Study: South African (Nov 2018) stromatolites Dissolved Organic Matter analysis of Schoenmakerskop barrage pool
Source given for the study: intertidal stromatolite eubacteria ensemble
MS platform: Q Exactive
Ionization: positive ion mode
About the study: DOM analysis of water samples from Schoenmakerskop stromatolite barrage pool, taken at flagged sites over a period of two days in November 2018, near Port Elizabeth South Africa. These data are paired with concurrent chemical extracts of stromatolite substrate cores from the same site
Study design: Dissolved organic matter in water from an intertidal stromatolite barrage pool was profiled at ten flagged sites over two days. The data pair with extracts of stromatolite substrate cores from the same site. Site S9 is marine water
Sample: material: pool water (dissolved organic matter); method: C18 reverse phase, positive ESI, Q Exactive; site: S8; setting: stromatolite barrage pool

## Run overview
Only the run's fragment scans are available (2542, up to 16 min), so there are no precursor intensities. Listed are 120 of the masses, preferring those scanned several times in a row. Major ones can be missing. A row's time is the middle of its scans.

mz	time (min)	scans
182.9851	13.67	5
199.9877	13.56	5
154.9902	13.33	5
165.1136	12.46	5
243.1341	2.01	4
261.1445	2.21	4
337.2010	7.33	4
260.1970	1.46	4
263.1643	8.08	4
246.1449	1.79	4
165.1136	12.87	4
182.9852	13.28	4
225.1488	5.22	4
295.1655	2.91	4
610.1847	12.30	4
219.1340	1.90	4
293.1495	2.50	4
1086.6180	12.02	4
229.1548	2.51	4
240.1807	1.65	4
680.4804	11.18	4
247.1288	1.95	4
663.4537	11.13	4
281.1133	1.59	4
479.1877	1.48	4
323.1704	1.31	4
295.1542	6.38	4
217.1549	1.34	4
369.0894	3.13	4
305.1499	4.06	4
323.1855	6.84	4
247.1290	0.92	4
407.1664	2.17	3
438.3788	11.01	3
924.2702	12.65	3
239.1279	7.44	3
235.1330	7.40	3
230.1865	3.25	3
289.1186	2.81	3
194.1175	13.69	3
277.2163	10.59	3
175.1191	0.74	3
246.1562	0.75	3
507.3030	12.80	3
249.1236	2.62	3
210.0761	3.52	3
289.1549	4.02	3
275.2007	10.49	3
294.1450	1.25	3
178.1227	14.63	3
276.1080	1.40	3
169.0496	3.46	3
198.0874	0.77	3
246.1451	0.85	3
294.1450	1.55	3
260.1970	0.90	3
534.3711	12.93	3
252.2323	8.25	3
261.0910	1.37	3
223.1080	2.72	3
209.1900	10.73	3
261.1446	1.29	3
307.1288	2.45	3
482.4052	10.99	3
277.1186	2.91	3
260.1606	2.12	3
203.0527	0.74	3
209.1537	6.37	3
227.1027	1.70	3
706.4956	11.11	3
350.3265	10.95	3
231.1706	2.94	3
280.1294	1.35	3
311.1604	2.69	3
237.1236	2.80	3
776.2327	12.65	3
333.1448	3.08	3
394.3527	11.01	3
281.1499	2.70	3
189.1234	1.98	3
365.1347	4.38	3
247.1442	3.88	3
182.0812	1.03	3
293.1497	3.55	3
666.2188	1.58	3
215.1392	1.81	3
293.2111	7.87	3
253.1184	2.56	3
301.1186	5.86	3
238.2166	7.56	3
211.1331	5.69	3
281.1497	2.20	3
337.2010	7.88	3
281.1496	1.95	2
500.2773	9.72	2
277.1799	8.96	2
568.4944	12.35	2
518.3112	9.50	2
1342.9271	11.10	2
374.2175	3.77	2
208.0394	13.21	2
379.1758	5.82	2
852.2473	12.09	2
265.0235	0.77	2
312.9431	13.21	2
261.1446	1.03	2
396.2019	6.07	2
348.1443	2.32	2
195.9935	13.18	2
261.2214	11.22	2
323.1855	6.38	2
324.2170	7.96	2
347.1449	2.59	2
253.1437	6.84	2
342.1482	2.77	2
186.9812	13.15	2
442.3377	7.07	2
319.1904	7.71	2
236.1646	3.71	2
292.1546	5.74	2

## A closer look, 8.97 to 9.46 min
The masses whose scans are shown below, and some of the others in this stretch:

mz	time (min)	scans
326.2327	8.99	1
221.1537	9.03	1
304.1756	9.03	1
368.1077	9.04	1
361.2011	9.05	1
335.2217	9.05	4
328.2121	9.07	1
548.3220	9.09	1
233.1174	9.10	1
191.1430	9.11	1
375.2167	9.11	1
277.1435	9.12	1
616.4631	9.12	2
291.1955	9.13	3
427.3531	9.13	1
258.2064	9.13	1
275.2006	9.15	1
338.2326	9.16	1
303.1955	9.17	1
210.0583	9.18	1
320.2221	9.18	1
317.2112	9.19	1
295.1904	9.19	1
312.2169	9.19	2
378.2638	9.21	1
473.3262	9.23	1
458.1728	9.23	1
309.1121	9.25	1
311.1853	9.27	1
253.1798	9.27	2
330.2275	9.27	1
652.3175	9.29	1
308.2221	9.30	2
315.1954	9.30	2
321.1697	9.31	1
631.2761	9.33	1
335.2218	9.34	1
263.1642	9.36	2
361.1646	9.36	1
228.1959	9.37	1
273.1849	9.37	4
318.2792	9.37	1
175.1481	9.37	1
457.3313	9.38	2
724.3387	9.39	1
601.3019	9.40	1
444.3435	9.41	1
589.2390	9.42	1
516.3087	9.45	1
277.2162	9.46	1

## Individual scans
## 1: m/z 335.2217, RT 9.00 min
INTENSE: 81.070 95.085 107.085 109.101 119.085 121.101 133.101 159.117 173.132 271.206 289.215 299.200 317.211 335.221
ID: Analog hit: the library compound | CC1CCC2(CO)C(C(=O)O)=CCCC2C1(C)CCC(CO)CCO | [M+H-2H2O]+ | delta +15.9949 | +O. Ion formula C20H31O4+. The link is tentative.
Fragment ions: m/z 335.221 C20H31O4+ precursor; m/z 317.211 C20H29O3+; m/z 299.200 C20H27O2+; m/z 289.215 C19H29O2+; m/z 271.206 C19H27O+; m/z 173.132 C13H17+; m/z 159.117 C12H15+; m/z 119.085 C9H11+; m/z 109.101 C8H13+; m/z 107.085 C8H11+; m/z 95.085 C7H11+; m/z 81.070 C6H9+

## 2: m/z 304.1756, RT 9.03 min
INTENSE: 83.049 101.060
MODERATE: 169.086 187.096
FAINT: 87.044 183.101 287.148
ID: Ion formula C14H26NO6+; adduct and structure open.
Fragment ions: m/z 287.148 C14H23O6+; m/z 187.096 C9H15O4+; m/z 183.101 C10H15O3+; m/z 169.086 C9H13O3+; m/z 101.060 C5H9O2+; m/z 87.044 C4H7O2+; m/z 83.049 C5H7O+

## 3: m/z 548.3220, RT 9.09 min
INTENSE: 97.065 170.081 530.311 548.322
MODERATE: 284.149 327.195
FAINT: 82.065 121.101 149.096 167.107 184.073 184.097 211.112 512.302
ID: Ion formula C30H46NO8+; adduct and structure open.
Fragment ions: m/z 548.322 C30H46NO8+ precursor; m/z 530.311 C30H44NO7+; m/z 512.302 C30H42NO6+; m/z 327.195 C21H27O3+; m/z 284.149 C14H22NO5+; m/z 211.112 C15H15O+; m/z 184.097 C9H14NO3+; m/z 170.081 C8H12NO3+; m/z 167.107 C10H15O2+; m/z 149.096 C10H13O+; m/z 97.065 C6H9O+; m/z 82.065 C5H8N+

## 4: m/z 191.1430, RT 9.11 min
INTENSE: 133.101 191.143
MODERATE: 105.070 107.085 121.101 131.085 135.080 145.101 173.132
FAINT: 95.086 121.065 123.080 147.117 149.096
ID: Level 3: related to the [M+H]+ ion of b-Caryophyllene oxide, C=C1CCC2OC2(C)CCC2C1CC2(C)C, with -C2H6 (-30.0470 Da). Formula C13H18O, [M+H]+. The formula is firmer than the structure.
Fragment ions: m/z 191.143 C13H19O+ precursor; m/z 173.132 C13H17+; m/z 149.096 C10H13O+; m/z 147.117 C11H15+; m/z 145.101 C11H13+; m/z 135.080 C9H11O+; m/z 131.085 C10H11+; m/z 123.080 C8H11O+; m/z 121.065 C8H9O+; m/z 107.085 C8H11+; m/z 105.070 C8H9+; m/z 95.086 C7H11+

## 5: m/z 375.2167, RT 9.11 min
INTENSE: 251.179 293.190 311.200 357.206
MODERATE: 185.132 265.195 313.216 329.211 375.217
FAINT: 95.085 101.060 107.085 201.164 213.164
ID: Ion formula C22H31O5+; adduct and structure open.
Fragment ions: m/z 375.217 C22H31O5+ precursor; m/z 357.206 C22H29O4+; m/z 329.211 C21H29O3+; m/z 313.216 C21H29O2+; m/z 311.200 C21H27O2+; m/z 293.190 C21H25O+; m/z 265.195 C20H25+; m/z 251.179 C19H23+; m/z 213.164 C16H21+; m/z 201.164 C15H21+; m/z 185.132 C14H17+; m/z 107.085 C8H11+; m/z 101.060 C5H9O2+; m/z 95.085 C7H11+

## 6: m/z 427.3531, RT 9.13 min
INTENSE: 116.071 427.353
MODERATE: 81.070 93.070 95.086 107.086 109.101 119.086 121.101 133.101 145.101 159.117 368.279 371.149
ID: Ion formula C24H47N2O4+; adduct and structure open.
Fragment ions: m/z 427.353 C24H47N2O4+ precursor; m/z 368.279 C21H38NO4+; m/z 159.117 C12H15+; m/z 145.101 C11H13+; m/z 119.086 C9H11+; m/z 116.071 C5H10NO2+; m/z 109.101 C8H13+; m/z 107.086 C8H11+; m/z 95.086 C7H11+; m/z 93.070 C7H9+; m/z 81.070 C6H9+

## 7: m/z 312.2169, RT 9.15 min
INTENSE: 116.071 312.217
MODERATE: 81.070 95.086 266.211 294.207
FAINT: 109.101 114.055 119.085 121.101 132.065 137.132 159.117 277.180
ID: Ion formula C17H30NO4+; adduct and structure open. Likely class: Carboxylic acids and derivatives.
Fragment ions: m/z 312.217 C17H30NO4+ precursor; m/z 294.207 C17H28NO3+; m/z 277.180 C17H25O3+; m/z 266.211 C16H28NO2+; m/z 159.117 C12H15+; m/z 137.132 C10H17+; m/z 132.065 C5H10NO3+; m/z 119.085 C9H11+; m/z 116.071 C5H10NO2+; m/z 114.055 C5H8NO2+; m/z 109.101 C8H13+; m/z 95.086 C7H11+; m/z 81.070 C6H9+

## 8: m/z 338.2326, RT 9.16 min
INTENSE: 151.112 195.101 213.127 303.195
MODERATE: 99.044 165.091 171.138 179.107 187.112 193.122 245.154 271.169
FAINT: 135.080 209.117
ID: C19H32NO4+; most likely C19H28O4 as [M+NH4]+. No structure assigned.
Fragment ions: m/z 303.195 C19H27O3+; m/z 271.169 C18H23O2+; m/z 245.154 C16H21O2+; m/z 209.117 C12H17O3+; m/z 195.101 C11H15O3+; m/z 193.122 C12H17O2+; m/z 179.107 C11H15O2+; m/z 171.138 C10H19O2+; m/z 165.091 C10H13O2+; m/z 151.112 C10H15O+; m/z 135.080 C9H11O+; m/z 99.044 C5H7O2+

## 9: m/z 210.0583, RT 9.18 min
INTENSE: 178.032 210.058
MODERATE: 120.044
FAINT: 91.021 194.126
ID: C10H12NO2S+; most likely C10H11NO2S as [M+H]+. No structure assigned.
Possible structures for C10H11NO2S [M+H]+ (probability): COC1CSC(c2ccccc2O)=N1 (in silico) (0.15); Aerugine, OCC1CSC(c2ccccc2O)=N1 (0.09); none of these (0.76)
Fragment ions: m/z 210.058 C10H12NO2S+ precursor; m/z 178.032 C9H8NOS+; m/z 120.044 C7H6NO+; m/z 91.021 C3H7OS+

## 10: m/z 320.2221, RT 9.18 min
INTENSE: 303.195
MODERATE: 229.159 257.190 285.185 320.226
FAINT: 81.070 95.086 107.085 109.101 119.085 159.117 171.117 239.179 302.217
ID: Ion formula C19H30NO3+; adduct and structure open.
Fragment ions: m/z 303.195 C19H27O3+; m/z 285.185 C19H25O2+; m/z 257.190 C18H25O+; m/z 239.179 C18H23+; m/z 229.159 C16H21O+; m/z 171.117 C13H15+; m/z 159.117 C12H15+; m/z 119.085 C9H11+; m/z 109.101 C8H13+; m/z 107.085 C8H11+; m/z 95.086 C7H11+; m/z 81.070 C6H9+

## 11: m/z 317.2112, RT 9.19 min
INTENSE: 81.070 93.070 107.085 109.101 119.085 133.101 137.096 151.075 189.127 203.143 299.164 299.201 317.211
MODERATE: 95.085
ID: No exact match. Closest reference: Eremofortin B, C=C(C)C1CC2(C)C(=CC1=O)C1OC1C(O)C2C ([M+H]+ 249.1485), shifted by +68.0626 (+C5H8). Likely C20H28O3, observed as [M+H]+. The scaffold is a hypothesis.
Fragment ions: m/z 317.211 C20H29O3+ precursor; m/z 203.143 C14H19O+; m/z 189.127 C13H17O+; m/z 151.075 C9H11O2+; m/z 137.096 C9H13O+; m/z 119.085 C9H11+; m/z 107.085 C8H11+; m/z 95.085 C7H11+; m/z 93.070 C7H9+; m/z 81.070 C6H9+

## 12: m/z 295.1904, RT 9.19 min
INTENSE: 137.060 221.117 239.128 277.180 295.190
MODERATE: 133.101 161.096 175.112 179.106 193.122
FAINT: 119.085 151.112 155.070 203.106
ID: Ion formula C17H27O4+; adduct and structure open.
Fragment ions: m/z 295.190 C17H27O4+ precursor; m/z 277.180 C17H25O3+; m/z 239.128 C13H19O4+; m/z 221.117 C13H17O3+; m/z 193.122 C12H17O2+; m/z 179.106 C11H15O2+; m/z 175.112 C12H15O+; m/z 161.096 C11H13O+; m/z 155.070 C8H11O3+; m/z 151.112 C10H15O+; m/z 137.060 C8H9O2+; m/z 119.085 C9H11+

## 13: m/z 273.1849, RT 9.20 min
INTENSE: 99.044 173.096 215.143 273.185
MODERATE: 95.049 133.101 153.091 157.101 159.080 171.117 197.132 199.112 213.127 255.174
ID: Ion formula C18H25O2+; adduct and structure open.
Fragment ions: m/z 273.185 C18H25O2+ precursor; m/z 255.174 C18H23O+; m/z 215.143 C15H19O+; m/z 213.127 C15H17O+; m/z 199.112 C14H15O+; m/z 197.132 C15H17+; m/z 173.096 C12H13O+; m/z 171.117 C13H15+; m/z 159.080 C11H11O+; m/z 157.101 C12H13+; m/z 153.091 C9H13O2+; m/z 99.044 C5H7O2+; m/z 95.049 C6H7O+

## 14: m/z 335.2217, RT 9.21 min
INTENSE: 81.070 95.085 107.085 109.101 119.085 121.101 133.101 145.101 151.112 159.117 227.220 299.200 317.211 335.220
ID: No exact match. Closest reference: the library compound, CC1CCC2(CO)C(C(=O)O)=CCCC2C1(C)CCC(CO)CCO ([M+H-2H2O]+ 319.2268), shifted by +15.9949 (+O). That gives C20H31O4+. The link is tentative.
Fragment ions: m/z 335.220 C20H31O4+ precursor; m/z 317.211 C20H29O3+; m/z 299.200 C20H27O2+; m/z 159.117 C12H15+; m/z 151.112 C10H15O+; m/z 145.101 C11H13+; m/z 119.085 C9H11+; m/z 109.101 C8H13+; m/z 107.085 C8H11+; m/z 95.085 C7H11+; m/z 81.070 C6H9+

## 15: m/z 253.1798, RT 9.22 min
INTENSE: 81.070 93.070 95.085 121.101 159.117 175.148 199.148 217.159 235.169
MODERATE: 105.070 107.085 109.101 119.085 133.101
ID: C15H25O3+; most likely C15H24O3 as [M+H]+. No structure assigned.
Possible structures for C15H24O3 [M+H]+ (probability): tricinonoic acid, C=C(C=CC(CCC(C)=O)C(C)C)CCC(=O)O (0.15); 7-methylidene-10-oxo-4-propan-2-ylundec-5-enoic acid, C=C(C=CC(CCC(=O)O)C(C)C)CCC(C)=O (0.08); none of these (0.77)
Fragment ions: m/z 235.169 C15H23O2+; m/z 217.159 C15H21O+; m/z 199.148 C15H19+; m/z 175.148 C13H19+; m/z 159.117 C12H15+; m/z 119.085 C9H11+; m/z 109.101 C8H13+; m/z 107.085 C8H11+; m/z 105.070 C8H9+; m/z 95.085 C7H11+; m/z 93.070 C7H9+; m/z 81.070 C6H9+

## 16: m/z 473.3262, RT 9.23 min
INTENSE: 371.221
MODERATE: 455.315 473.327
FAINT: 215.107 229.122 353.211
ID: Best ion formula, uncertain: C29H45O5+.
Fragment ions: m/z 473.327 C29H45O5+ precursor; m/z 455.315 C29H43O4+; m/z 371.221 C23H31O4+; m/z 229.122 C15H17O2+; m/z 215.107 C14H15O2+

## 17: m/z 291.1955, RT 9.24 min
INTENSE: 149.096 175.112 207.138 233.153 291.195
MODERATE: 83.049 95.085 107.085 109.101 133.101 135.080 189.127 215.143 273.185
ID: Ion formula C18H27O3+; adduct and structure open.
Fragment ions: m/z 291.195 C18H27O3+ precursor; m/z 273.185 C18H25O2+; m/z 233.153 C15H21O2+; m/z 215.143 C15H19O+; m/z 207.138 C13H19O2+; m/z 189.127 C13H17O+; m/z 175.112 C12H15O+; m/z 149.096 C10H13O+; m/z 135.080 C9H11O+; m/z 109.101 C8H13+; m/z 107.085 C8H11+; m/z 95.085 C7H11+; m/z 83.049 C5H7O+

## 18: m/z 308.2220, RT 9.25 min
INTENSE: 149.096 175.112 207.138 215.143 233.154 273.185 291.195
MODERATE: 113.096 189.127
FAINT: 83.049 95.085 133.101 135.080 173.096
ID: Ion formula C18H30NO3+; adduct and structure open.
Fragment ions: m/z 291.195 C18H27O3+; m/z 273.185 C18H25O2+; m/z 233.154 C15H21O2+; m/z 215.143 C15H19O+; m/z 207.138 C13H19O2+; m/z 189.127 C13H17O+; m/z 175.112 C12H15O+; m/z 149.096 C10H13O+; m/z 135.080 C9H11O+; m/z 113.096 C7H13O+; m/z 95.085 C7H11+; m/z 83.049 C5H7O+

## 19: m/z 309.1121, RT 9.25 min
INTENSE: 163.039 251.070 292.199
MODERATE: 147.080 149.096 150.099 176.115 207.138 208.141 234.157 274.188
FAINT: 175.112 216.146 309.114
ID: C19H17O4+; most likely C19H16O4 as [M+H]+. No structure assigned.
Fragment ions: m/z 309.114 C19H17O4+ precursor; m/z 251.070 C16H11O3+; m/z 163.039 C9H7O3+; m/z 147.080 C10H11O+

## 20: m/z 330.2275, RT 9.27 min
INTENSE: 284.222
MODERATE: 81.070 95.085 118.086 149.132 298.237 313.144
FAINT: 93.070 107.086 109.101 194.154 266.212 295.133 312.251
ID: C17H32NO5+; most likely C17H31NO5 as [M+H]+. No structure assigned. Likely class: Carboxylic acids and derivatives.
Fragment ions: m/z 284.222 C16H30NO3+; m/z 266.212 C16H28NO2+; m/z 194.154 C12H20NO+; m/z 149.132 C11H17+; m/z 118.086 C5H12NO2+; m/z 109.101 C8H13+; m/z 107.086 C8H11+; m/z 95.085 C7H11+; m/z 93.070 C7H9+; m/z 81.070 C6H9+

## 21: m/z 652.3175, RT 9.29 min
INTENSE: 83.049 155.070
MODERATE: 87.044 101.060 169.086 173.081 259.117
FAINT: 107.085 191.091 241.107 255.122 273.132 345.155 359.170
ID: C29H50NO15+; most likely C29H46O15 as [M+NH4]+. No structure assigned. Likely class: Carboxylic acids and derivatives.
Fragment ions: m/z 359.170 C17H27O8+; m/z 345.155 C16H25O8+; m/z 259.117 C12H19O6+; m/z 255.122 C13H19O5+; m/z 241.107 C12H17O5+; m/z 191.091 C8H15O5+; m/z 173.081 C8H13O4+; m/z 169.086 C9H13O3+; m/z 155.070 C8H11O3+; m/z 107.085 C8H11+; m/z 101.060 C5H9O2+; m/z 87.044 C4H7O2+; m/z 83.049 C5H7O+

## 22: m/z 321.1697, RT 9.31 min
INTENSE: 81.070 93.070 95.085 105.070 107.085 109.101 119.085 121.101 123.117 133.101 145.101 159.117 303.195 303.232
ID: Best ion formula, uncertain: C18H25O5+.
Fragment ions: m/z 159.117 C12H15+; m/z 145.101 C11H13+; m/z 123.117 C9H15+; m/z 119.085 C9H11+; m/z 109.101 C8H13+; m/z 107.085 C8H11+; m/z 105.070 C8H9+; m/z 95.085 C7H11+; m/z 93.070 C7H9+; m/z 81.070 C6H9+

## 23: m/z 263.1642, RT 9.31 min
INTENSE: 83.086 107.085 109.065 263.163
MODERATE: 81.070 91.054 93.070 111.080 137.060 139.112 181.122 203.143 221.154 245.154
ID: Ion formula C16H23O3+; adduct and structure open.
Fragment ions: m/z 263.163 C16H23O3+ precursor; m/z 245.154 C16H21O2+; m/z 221.154 C14H21O2+; m/z 203.143 C14H19O+; m/z 181.122 C11H17O2+; m/z 139.112 C9H15O+; m/z 137.060 C8H9O2+; m/z 111.080 C7H11O+; m/z 109.065 C7H9O+; m/z 107.085 C8H11+; m/z 93.070 C7H9+; m/z 91.054 C7H7+; m/z 83.086 C6H11+; m/z 81.070 C6H9+

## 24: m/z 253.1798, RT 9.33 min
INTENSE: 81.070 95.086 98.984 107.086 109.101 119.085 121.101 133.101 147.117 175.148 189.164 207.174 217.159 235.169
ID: Ion formula C15H25O3+; adduct and structure open.
Fragment ions: m/z 235.169 C15H23O2+; m/z 217.159 C15H21O+; m/z 207.174 C14H23O+; m/z 189.164 C14H21+; m/z 175.148 C13H19+; m/z 147.117 C11H15+; m/z 119.085 C9H11+; m/z 109.101 C8H13+; m/z 107.086 C8H11+; m/z 95.086 C7H11+; m/z 81.070 C6H9+

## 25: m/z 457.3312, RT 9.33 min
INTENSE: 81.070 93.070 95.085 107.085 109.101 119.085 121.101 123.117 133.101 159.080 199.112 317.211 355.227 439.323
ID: Ion formula C29H45O4+; adduct and structure open.
Fragment ions: m/z 355.227 C23H31O3+; m/z 317.211 C20H29O3+; m/z 199.112 C14H15O+; m/z 159.080 C11H11O+; m/z 123.117 C9H15+; m/z 119.085 C9H11+; m/z 109.101 C8H13+; m/z 107.085 C8H11+; m/z 95.085 C7H11+; m/z 93.070 C7H9+; m/z 81.070 C6H9+

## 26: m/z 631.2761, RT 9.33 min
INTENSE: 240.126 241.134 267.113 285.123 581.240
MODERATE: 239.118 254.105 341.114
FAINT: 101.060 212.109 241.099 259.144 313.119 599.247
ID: C34H39N4O8+; most likely C34H38N4O8 as [M+H]+. No structure assigned. Likely class: Tetrapyrroles and derivatives.
Fragment ions: m/z 581.240 C33H33N4O6+; m/z 341.114 C18H17N2O5+; m/z 313.119 C17H17N2O4+; m/z 285.123 C16H17N2O3+; m/z 267.113 C16H15N2O2+; m/z 259.144 C15H19N2O2+; m/z 254.105 C15H14N2O2+•; m/z 241.134 C15H17N2O+; m/z 240.126 C15H16N2O+•; m/z 239.118 C15H15N2O+; m/z 101.060 C5H9O2+

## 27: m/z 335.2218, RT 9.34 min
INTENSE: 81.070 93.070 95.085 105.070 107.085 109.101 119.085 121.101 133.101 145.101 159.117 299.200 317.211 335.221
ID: Ion formula C20H31O4+; adduct and structure open.
Fragment ions: m/z 335.221 C20H31O4+ precursor; m/z 317.211 C20H29O3+; m/z 299.200 C20H27O2+; m/z 159.117 C12H15+; m/z 145.101 C11H13+; m/z 119.085 C9H11+; m/z 109.101 C8H13+; m/z 107.085 C8H11+; m/z 105.070 C8H9+; m/z 95.085 C7H11+; m/z 93.070 C7H9+; m/z 81.070 C6H9+

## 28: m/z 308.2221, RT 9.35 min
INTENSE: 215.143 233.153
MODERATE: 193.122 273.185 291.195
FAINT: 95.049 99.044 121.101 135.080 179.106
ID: Ion formula C18H30NO3+; adduct and structure open.
Fragment ions: m/z 291.195 C18H27O3+; m/z 273.185 C18H25O2+; m/z 233.153 C15H21O2+; m/z 215.143 C15H19O+; m/z 193.122 C12H17O2+; m/z 179.106 C11H15O2+; m/z 135.080 C9H11O+; m/z 99.044 C5H7O2+; m/z 95.049 C6H7O+

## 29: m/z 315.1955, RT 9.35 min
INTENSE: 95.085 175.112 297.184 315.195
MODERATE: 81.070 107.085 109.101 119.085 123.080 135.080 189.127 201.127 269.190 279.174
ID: Ion formula C20H27O3+; adduct and structure open.
Fragment ions: m/z 315.195 C20H27O3+ precursor; m/z 297.184 C20H25O2+; m/z 279.174 C20H23O+; m/z 269.190 C19H25O+; m/z 201.127 C14H17O+; m/z 189.127 C13H17O+; m/z 175.112 C12H15O+; m/z 135.080 C9H11O+; m/z 123.080 C8H11O+; m/z 119.085 C9H11+; m/z 109.101 C8H13+; m/z 107.085 C8H11+; m/z 95.085 C7H11+; m/z 81.070 C6H9+

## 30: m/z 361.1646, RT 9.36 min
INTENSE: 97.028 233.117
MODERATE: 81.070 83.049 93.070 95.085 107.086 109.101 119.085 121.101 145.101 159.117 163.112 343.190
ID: Ion formula C20H25O6+; adduct and structure open.
Fragment ions: m/z 233.117 C14H17O3+; m/z 163.112 C11H15O+; m/z 159.117 C12H15+; m/z 145.101 C11H13+; m/z 119.085 C9H11+; m/z 109.101 C8H13+; m/z 107.086 C8H11+; m/z 97.028 C5H5O2+; m/z 95.085 C7H11+; m/z 93.070 C7H9+; m/z 83.049 C5H7O+; m/z 81.070 C6H9+

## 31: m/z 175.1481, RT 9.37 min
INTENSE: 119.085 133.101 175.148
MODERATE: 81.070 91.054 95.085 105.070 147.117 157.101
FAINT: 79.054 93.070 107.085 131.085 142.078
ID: Ion formula C13H19+; adduct and structure open. Possibly formed in the source.
Fragment ions: m/z 175.148 C13H19+ precursor; m/z 147.117 C11H15+; m/z 131.085 C10H11+; m/z 119.085 C9H11+; m/z 107.085 C8H11+; m/z 105.070 C8H9+; m/z 95.085 C7H11+; m/z 93.070 C7H9+; m/z 91.054 C7H7+; m/z 81.070 C6H9+; m/z 79.054 C6H7+

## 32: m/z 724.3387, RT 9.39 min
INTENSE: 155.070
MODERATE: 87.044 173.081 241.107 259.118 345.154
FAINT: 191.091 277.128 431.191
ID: C32H54NO17+; most likely C32H50O17 as [M+NH4]+. No structure assigned. Likely class: Carboxylic acids and derivatives.
Possible structures for C32H50O17 [M+NH4]+ (probability): CC(O)CC(=O)OC(C)CC(=O)OC(C)CC(=O)OC(C)CC(=O)OC(C)CC(=O)OC(C)CC(=O)OC(C)CC(=O)OC(C)CC(=O)O (in silico) (0.24); none of these (0.76)
Fragment ions: m/z 431.191 C20H31O10+; m/z 345.154 C16H25O8+; m/z 277.128 C12H21O7+; m/z 259.118 C12H19O6+; m/z 241.107 C12H17O5+; m/z 191.091 C8H15O5+; m/z 173.081 C8H13O4+; m/z 155.070 C8H11O3+; m/z 87.044 C4H7O2+

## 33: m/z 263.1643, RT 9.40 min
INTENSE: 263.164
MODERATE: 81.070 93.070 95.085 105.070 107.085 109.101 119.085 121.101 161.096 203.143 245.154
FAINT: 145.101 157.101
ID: Level 3: related to the [M+H-H2O]+ ion of Walleminone, C=C1CC(O)C(O)C(C)C(=O)CC2C1CC2(C)C, with +CO (+27.9949 Da). That gives C16H23O3+. Treat the relationship as a lead only.
Fragment ions: m/z 263.164 C16H23O3+ precursor; m/z 245.154 C16H21O2+; m/z 203.143 C14H19O+; m/z 161.096 C11H13O+; m/z 157.101 C12H13+; m/z 145.101 C11H13+; m/z 119.085 C9H11+; m/z 109.101 C8H13+; m/z 107.085 C8H11+; m/z 105.070 C8H9+; m/z 95.085 C7H11+; m/z 93.070 C7H9+; m/z 81.070 C6H9+

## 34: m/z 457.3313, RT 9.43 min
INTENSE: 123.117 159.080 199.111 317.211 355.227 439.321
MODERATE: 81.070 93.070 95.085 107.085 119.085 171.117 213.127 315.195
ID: Ion formula C29H45O4+; adduct and structure open.
Fragment ions: m/z 439.321 C29H43O3+; m/z 355.227 C23H31O3+; m/z 317.211 C20H29O3+; m/z 315.195 C20H27O3+; m/z 213.127 C15H17O+; m/z 199.111 C14H15O+; m/z 171.117 C13H15+; m/z 159.080 C11H11O+; m/z 123.117 C9H15+; m/z 119.085 C9H11+; m/z 107.085 C8H11+; m/z 95.085 C7H11+; m/z 93.070 C7H9+; m/z 81.070 C6H9+

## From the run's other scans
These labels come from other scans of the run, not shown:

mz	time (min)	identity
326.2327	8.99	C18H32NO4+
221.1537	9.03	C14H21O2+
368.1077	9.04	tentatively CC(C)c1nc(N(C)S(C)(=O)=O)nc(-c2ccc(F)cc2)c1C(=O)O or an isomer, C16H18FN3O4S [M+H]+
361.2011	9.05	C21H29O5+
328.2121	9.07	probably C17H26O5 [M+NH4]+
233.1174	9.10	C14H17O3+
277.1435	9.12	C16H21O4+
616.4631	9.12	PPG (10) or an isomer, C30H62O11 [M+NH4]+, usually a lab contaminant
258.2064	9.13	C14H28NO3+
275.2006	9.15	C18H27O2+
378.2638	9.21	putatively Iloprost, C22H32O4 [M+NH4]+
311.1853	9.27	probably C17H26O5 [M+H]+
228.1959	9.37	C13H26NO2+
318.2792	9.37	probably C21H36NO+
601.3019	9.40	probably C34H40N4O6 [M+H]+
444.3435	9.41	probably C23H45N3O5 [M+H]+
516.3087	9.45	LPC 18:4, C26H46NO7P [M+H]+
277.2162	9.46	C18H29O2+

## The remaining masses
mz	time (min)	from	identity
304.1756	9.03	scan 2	C14H26NO6+
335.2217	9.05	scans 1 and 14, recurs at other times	C20H31O4+ (perhaps background, or a peak's tail)
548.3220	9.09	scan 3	C30H46NO8+
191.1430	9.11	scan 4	probably C13H18O [M+H]+
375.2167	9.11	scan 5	C22H31O5+
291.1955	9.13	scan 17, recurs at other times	C18H27O3+ (perhaps background, or a peak's tail)
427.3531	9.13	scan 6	C24H47N2O4+
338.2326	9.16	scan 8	probably C19H28O4 [M+NH4]+
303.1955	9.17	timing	probably [M+H-H2O]+ of the molecule that gives 338.2326 (C19H28O4)
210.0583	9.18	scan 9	probably C10H11NO2S [M+H]+
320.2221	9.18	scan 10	C19H30NO3+
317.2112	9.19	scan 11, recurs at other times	probably C20H28O3 [M+H]+ (perhaps background, or a peak's tail)
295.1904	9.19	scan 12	C17H27O4+
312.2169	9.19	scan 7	C17H30NO4+
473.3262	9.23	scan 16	tentatively C29H45O5+
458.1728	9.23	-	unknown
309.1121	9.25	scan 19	probably C19H16O4 [M+H]+
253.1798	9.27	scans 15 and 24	probably C15H24O3 [M+H]+
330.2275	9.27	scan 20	probably C17H31NO5 [M+H]+
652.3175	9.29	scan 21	probably C29H46O15 [M+NH4]+
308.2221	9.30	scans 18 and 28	C18H30NO3+
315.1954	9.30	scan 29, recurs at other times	C20H27O3+ (perhaps background, or a peak's tail)
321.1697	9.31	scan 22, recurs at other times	tentatively C18H25O5+ (perhaps background, or a peak's tail)
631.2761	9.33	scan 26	probably C34H38N4O8 [M+H]+
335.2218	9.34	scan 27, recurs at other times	C20H31O4+ (perhaps background, or a peak's tail)
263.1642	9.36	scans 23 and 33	C16H23O3+
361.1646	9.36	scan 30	C20H25O6+
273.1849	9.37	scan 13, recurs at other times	C18H25O2+ (perhaps background, or a peak's tail)
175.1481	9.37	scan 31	C13H19+
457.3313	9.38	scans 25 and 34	C29H45O4+
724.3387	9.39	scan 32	probably C32H50O17 [M+NH4]+
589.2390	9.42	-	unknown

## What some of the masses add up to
- At 9.16 min, 2 masses probably come from one molecule, C19H28O4: 338.2326 [M+NH4]+ and 303.1955 [M+H-H2O]+.